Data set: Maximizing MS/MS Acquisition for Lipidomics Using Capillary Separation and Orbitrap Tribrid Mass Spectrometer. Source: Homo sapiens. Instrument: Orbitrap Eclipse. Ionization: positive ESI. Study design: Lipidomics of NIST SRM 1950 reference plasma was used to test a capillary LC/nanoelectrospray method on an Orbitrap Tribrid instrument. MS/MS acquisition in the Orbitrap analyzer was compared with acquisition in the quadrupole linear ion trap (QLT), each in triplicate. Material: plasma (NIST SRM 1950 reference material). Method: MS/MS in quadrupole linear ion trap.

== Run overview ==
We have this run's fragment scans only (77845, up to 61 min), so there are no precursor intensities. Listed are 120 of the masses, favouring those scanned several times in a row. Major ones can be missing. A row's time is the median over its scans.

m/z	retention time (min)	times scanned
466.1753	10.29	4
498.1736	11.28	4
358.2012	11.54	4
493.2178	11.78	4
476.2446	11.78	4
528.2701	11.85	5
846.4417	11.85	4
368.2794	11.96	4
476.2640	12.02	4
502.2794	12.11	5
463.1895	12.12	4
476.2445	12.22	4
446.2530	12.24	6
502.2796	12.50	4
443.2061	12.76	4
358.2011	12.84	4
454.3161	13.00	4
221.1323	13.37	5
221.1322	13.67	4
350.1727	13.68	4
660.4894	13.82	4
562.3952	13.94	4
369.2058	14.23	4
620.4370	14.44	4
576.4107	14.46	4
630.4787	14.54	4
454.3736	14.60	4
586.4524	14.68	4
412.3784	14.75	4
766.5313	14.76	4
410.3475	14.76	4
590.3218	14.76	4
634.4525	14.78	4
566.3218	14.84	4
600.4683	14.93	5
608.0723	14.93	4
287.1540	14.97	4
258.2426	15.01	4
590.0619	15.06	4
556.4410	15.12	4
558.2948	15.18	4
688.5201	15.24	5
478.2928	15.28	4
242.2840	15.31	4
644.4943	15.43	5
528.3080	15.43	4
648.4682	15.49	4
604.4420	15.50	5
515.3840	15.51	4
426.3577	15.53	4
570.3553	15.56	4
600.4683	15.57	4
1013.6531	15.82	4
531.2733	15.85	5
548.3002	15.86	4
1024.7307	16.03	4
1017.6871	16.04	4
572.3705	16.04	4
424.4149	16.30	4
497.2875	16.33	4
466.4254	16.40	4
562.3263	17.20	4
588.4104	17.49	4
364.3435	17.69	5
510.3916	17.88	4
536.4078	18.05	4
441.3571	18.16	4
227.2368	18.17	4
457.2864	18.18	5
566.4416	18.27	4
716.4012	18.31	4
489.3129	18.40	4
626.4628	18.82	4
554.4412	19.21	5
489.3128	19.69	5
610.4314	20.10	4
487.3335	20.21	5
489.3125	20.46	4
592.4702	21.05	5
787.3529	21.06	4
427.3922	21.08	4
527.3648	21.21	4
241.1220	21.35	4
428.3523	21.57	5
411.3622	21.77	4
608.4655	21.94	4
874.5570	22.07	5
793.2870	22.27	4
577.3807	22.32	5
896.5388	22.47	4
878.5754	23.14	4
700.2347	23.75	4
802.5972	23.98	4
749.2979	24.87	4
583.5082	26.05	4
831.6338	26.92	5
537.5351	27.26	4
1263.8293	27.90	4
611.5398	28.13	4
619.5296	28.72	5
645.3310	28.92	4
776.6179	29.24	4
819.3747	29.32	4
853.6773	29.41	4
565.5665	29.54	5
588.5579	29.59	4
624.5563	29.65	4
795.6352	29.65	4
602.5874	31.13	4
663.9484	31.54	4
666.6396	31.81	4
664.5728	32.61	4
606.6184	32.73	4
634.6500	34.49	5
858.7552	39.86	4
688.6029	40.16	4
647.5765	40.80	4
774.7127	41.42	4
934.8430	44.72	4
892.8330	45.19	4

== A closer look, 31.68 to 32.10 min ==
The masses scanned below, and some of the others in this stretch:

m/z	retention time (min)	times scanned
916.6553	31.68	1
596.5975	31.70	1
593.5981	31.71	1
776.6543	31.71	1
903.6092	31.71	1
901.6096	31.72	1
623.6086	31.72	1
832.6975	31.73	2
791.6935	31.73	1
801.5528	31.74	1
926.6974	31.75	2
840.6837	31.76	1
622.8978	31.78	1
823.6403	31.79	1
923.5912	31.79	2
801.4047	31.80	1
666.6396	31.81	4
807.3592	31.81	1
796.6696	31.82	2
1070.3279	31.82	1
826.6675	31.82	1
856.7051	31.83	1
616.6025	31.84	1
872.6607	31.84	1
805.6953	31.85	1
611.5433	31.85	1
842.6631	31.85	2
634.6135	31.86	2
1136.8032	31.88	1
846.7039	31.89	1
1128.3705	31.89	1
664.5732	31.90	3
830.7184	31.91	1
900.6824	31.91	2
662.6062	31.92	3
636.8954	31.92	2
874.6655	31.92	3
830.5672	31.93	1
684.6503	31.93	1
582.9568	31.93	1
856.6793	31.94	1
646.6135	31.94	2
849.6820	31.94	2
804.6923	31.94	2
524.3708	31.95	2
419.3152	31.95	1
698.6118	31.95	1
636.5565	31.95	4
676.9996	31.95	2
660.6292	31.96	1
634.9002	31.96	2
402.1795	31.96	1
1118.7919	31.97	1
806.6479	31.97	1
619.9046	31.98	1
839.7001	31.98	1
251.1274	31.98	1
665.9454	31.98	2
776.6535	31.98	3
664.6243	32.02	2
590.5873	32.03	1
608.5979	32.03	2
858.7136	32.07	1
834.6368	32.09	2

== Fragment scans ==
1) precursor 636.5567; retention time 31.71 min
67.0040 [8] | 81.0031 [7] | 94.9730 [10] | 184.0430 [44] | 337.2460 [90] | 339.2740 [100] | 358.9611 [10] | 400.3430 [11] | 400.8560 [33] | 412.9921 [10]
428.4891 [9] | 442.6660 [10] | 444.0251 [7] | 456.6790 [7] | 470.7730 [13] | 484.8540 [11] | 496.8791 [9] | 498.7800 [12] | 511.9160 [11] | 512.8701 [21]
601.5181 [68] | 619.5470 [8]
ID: Best ion formula, uncertain: C39H74NO5+. Much of the strong signal is not assigned to this ion.

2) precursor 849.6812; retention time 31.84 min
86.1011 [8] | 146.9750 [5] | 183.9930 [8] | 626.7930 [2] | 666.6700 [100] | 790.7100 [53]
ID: Ion formula C48H95N2NaO6P+; adduct and structure open. A better scan would help confirm this.

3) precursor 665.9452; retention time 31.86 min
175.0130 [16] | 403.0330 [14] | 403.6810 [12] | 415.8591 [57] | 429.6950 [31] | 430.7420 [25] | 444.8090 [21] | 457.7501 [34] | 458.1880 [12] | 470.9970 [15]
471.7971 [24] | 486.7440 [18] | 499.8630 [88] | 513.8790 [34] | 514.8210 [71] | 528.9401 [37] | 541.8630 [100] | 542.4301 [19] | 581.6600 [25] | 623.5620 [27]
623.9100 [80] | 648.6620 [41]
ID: Reads as inorganic or metal-containing ion.

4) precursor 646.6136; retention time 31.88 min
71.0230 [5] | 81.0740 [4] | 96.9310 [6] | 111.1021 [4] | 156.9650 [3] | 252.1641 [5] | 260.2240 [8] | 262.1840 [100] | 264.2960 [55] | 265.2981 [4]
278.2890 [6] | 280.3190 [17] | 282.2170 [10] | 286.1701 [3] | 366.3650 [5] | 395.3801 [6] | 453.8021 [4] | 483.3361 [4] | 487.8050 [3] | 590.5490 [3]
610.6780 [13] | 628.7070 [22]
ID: Best ion formula, uncertain: C42H80NO3+. A better scan would help confirm this. Much of the strong signal is not assigned to this ion.

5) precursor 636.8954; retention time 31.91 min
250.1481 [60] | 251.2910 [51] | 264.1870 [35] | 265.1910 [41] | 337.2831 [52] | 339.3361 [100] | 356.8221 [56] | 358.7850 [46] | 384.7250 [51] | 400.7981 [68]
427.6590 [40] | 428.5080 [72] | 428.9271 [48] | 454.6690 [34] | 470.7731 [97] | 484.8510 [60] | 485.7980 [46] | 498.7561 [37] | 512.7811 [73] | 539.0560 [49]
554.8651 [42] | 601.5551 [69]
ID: Reads as inorganic or metal-containing ion.

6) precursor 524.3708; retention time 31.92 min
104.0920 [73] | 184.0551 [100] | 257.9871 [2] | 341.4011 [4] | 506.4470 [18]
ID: Best ion formula, uncertain: C26H55NO7P+. A better scan would help confirm this.

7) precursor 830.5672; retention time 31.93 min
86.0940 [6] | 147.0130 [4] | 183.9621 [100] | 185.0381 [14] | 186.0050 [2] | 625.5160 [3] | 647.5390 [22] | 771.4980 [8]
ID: Best ion formula, uncertain: C46H82NNaO8P+.

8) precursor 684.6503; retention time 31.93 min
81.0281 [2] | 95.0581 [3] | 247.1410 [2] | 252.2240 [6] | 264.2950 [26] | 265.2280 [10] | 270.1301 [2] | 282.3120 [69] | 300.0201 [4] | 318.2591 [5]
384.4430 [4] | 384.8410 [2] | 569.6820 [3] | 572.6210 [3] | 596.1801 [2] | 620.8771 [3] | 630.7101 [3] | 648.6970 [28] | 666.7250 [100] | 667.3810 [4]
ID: Best ion formula, uncertain: C42H86NO5+. Much of the strong signal is not assigned to this ion.

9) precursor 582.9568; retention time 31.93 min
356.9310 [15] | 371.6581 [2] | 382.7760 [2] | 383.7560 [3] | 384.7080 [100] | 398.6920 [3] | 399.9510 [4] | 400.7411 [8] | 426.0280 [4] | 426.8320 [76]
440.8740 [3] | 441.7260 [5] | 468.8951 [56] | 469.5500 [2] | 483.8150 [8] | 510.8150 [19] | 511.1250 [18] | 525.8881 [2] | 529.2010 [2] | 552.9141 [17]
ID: Reads as inorganic or metal-containing ion.

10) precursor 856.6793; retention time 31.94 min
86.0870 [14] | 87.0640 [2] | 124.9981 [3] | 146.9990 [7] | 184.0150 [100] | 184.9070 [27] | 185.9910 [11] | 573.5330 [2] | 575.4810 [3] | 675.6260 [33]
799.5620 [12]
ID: Best ion formula, uncertain: C49H95NO8P+.
Peak assignments:
- m/z 184.0150 C7H7NO3P+
- m/z 675.6260 C44H83O4+ (loss of C5H12NO4P)

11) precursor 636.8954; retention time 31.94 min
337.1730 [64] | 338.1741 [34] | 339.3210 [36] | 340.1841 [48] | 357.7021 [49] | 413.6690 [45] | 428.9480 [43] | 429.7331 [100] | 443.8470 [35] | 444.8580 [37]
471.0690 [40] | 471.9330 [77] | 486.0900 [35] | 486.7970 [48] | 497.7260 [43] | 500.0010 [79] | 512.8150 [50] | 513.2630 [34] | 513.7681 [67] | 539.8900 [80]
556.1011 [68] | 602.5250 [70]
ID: Reads as inorganic or metal-containing ion.

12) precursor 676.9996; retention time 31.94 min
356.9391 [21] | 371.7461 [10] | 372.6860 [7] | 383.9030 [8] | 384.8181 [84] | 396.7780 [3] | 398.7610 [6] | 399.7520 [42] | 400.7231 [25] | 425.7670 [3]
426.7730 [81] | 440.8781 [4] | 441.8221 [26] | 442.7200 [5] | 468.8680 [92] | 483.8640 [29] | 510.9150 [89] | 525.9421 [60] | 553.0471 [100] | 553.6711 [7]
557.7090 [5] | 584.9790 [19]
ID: Reads as inorganic or metal-containing ion.

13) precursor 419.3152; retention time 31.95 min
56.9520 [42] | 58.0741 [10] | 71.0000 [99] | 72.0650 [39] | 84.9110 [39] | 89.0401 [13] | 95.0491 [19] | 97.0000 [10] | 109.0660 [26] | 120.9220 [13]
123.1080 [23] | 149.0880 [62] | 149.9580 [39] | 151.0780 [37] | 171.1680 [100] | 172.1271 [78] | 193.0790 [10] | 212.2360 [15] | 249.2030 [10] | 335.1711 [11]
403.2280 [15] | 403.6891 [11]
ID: Best ion formula, uncertain: C26H43O4+. Much of the strong signal is not assigned to this ion.

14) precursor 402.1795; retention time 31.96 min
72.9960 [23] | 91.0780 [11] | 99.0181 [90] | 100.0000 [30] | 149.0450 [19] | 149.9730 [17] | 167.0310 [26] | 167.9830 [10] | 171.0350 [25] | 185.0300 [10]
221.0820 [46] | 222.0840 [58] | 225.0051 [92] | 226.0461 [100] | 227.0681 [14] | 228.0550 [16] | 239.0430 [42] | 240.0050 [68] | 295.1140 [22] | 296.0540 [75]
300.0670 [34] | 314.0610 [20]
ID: Formula: undetermined. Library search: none.

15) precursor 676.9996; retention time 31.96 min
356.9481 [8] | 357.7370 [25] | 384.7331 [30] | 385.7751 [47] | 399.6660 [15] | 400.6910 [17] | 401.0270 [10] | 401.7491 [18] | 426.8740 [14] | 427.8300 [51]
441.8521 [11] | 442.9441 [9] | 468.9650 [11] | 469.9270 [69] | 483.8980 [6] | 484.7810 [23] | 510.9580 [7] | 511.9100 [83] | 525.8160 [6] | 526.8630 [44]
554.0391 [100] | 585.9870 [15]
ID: Reads as inorganic or metal-containing ion.

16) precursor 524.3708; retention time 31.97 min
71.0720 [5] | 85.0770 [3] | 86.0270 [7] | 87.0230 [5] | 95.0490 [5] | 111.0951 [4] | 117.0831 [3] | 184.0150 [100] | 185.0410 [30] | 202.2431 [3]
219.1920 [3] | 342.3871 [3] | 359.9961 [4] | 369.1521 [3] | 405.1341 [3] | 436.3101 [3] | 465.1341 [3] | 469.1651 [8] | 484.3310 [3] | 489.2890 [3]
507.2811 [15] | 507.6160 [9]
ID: Best ion formula, uncertain: C26H55NO7P+.
Peak assignments:
- m/z 95.0490 C6H7O+
- m/z 184.0150 C7H7NO3P+

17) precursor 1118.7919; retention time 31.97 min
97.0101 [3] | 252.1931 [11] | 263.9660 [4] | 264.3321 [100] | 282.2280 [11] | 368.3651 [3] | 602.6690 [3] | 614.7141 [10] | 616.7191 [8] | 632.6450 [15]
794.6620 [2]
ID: Best ion formula, uncertain: C60H112NO17+. This ion alone may not settle the call. Much of the strong signal is not assigned to this ion.

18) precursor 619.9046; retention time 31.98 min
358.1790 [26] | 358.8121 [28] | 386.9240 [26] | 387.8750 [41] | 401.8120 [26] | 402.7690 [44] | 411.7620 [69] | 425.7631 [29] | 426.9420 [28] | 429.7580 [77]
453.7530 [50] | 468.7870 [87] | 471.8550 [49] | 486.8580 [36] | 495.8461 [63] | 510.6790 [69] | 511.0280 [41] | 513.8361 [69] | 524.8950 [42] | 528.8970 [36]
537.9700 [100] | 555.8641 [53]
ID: Reads as inorganic or metal-containing ion.

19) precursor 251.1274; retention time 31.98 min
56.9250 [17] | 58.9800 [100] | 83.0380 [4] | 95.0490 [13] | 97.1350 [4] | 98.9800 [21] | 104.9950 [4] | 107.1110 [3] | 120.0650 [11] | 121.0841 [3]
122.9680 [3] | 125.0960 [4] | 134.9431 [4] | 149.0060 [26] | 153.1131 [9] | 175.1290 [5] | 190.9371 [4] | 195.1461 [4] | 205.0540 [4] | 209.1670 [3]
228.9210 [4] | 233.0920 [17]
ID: Formula: undetermined. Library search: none.

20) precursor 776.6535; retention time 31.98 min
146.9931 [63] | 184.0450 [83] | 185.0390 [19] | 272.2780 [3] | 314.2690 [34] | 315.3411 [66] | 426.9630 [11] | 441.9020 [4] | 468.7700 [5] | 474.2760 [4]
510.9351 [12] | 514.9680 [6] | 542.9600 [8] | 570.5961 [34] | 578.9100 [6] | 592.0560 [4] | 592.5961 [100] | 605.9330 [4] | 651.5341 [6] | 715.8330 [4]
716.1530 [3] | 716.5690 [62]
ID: Best ion formula, uncertain: C44H91NO7P+.

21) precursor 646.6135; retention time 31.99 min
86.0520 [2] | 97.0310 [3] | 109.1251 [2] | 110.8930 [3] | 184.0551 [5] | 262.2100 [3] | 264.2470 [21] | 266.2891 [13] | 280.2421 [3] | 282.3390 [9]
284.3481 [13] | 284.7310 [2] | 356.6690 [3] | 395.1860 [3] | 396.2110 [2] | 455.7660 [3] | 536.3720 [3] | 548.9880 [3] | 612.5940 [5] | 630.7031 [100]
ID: Best ion formula, uncertain: C42H80NO3+. A better scan would help confirm this. Much of the strong signal is not assigned to this ion.

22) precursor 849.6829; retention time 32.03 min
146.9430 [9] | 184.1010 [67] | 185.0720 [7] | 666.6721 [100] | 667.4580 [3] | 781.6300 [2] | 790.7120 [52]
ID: Probably SM 43:2;O2, C48H95N2O6P, as [M+Na]+. A better scan would help confirm this.
Peak assignments:
- m/z 666.6721 C43H88NO3+ (loss of C5H7NNaO3P)

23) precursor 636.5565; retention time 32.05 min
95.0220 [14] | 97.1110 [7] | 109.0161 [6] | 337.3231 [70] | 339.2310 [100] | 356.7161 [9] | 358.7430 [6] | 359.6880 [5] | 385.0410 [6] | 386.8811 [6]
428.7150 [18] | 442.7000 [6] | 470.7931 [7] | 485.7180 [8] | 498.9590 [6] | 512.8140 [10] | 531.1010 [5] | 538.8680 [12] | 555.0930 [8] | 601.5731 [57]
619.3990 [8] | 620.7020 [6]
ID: Best ion formula, uncertain: C39H74NO5+.

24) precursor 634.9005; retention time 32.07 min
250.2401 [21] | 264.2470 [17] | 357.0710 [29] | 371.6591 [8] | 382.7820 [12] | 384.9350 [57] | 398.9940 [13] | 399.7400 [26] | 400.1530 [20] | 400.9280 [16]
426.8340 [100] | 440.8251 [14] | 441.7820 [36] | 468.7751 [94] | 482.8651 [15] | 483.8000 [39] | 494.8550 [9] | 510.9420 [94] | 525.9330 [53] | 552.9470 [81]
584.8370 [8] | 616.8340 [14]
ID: Reads as inorganic or metal-containing ion.

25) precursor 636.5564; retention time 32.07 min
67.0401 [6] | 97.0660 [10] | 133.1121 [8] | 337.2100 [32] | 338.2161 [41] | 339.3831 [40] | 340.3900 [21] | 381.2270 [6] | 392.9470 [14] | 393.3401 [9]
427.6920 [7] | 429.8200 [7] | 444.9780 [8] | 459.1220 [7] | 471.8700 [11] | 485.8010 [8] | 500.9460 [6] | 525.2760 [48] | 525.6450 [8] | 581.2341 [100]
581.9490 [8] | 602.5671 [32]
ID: Best ion formula, uncertain: C39H74NO5+. Much of the strong signal is not assigned to this ion.

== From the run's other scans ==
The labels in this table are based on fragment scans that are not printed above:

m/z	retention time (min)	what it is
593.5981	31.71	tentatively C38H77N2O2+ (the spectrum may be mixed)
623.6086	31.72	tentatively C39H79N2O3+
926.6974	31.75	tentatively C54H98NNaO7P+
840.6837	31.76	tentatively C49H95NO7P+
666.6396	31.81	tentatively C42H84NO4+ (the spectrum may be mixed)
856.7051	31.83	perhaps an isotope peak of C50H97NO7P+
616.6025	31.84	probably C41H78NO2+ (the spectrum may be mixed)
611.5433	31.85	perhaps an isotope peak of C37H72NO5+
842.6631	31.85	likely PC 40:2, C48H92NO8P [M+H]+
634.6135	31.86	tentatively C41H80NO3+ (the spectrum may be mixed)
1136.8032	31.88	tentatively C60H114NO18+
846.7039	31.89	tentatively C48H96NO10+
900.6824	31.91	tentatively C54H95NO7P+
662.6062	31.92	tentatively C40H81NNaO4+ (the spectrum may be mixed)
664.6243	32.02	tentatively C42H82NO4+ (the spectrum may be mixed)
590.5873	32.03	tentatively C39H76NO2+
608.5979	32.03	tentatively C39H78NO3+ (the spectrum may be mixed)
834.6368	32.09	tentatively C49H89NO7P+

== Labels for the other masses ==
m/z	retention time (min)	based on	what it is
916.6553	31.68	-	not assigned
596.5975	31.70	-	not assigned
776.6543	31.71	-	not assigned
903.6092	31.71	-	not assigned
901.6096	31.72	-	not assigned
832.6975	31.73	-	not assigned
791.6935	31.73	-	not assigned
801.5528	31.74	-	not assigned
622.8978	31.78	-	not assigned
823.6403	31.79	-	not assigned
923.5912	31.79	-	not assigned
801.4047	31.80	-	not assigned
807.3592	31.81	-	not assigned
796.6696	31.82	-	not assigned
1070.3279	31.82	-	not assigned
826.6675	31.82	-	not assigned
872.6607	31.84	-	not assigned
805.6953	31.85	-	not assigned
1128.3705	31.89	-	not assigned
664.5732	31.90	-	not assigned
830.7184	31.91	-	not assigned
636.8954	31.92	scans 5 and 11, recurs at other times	probably an inorganic or metal-containing ion (perhaps background, or a peak's tail)
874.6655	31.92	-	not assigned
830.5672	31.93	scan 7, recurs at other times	tentatively C46H82NNaO8P+ (perhaps background, or a peak's tail)
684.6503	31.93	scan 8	tentatively C42H86NO5+ (the spectrum may be mixed)
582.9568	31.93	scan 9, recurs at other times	probably an inorganic or metal-containing ion (perhaps background, or a peak's tail)
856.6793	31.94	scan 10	tentatively C49H95NO8P+
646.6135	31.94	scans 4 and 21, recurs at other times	tentatively C42H80NO3+ (the spectrum may be mixed) (perhaps background, or a peak's tail)
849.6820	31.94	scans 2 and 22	likely SM 43:2;O2, C48H95N2O6P [M+Na]+
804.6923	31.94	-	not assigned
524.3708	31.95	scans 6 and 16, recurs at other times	tentatively C26H55NO7P+ (perhaps background, or a peak's tail)
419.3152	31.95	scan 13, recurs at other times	tentatively C26H43O4+ (the spectrum may be mixed) (perhaps background, or a peak's tail)
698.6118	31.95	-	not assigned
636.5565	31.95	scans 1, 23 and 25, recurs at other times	tentatively C39H74NO5+ (the spectrum may be mixed) (perhaps background, or a peak's tail)
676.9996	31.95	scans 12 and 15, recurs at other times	probably an inorganic or metal-containing ion (perhaps background, or a peak's tail)
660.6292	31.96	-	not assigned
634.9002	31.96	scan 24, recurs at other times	probably an inorganic or metal-containing ion (perhaps background, or a peak's tail)
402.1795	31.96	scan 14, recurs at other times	not assigned (perhaps background, or a peak's tail)
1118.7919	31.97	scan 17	tentatively C60H112NO17+ (the spectrum may be mixed)
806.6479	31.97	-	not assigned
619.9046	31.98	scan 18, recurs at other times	probably an inorganic or metal-containing ion (perhaps background, or a peak's tail)
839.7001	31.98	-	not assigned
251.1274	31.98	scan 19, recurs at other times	not assigned (perhaps background, or a peak's tail)
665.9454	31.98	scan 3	probably an inorganic or metal-containing ion
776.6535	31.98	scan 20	tentatively C44H91NO7P+
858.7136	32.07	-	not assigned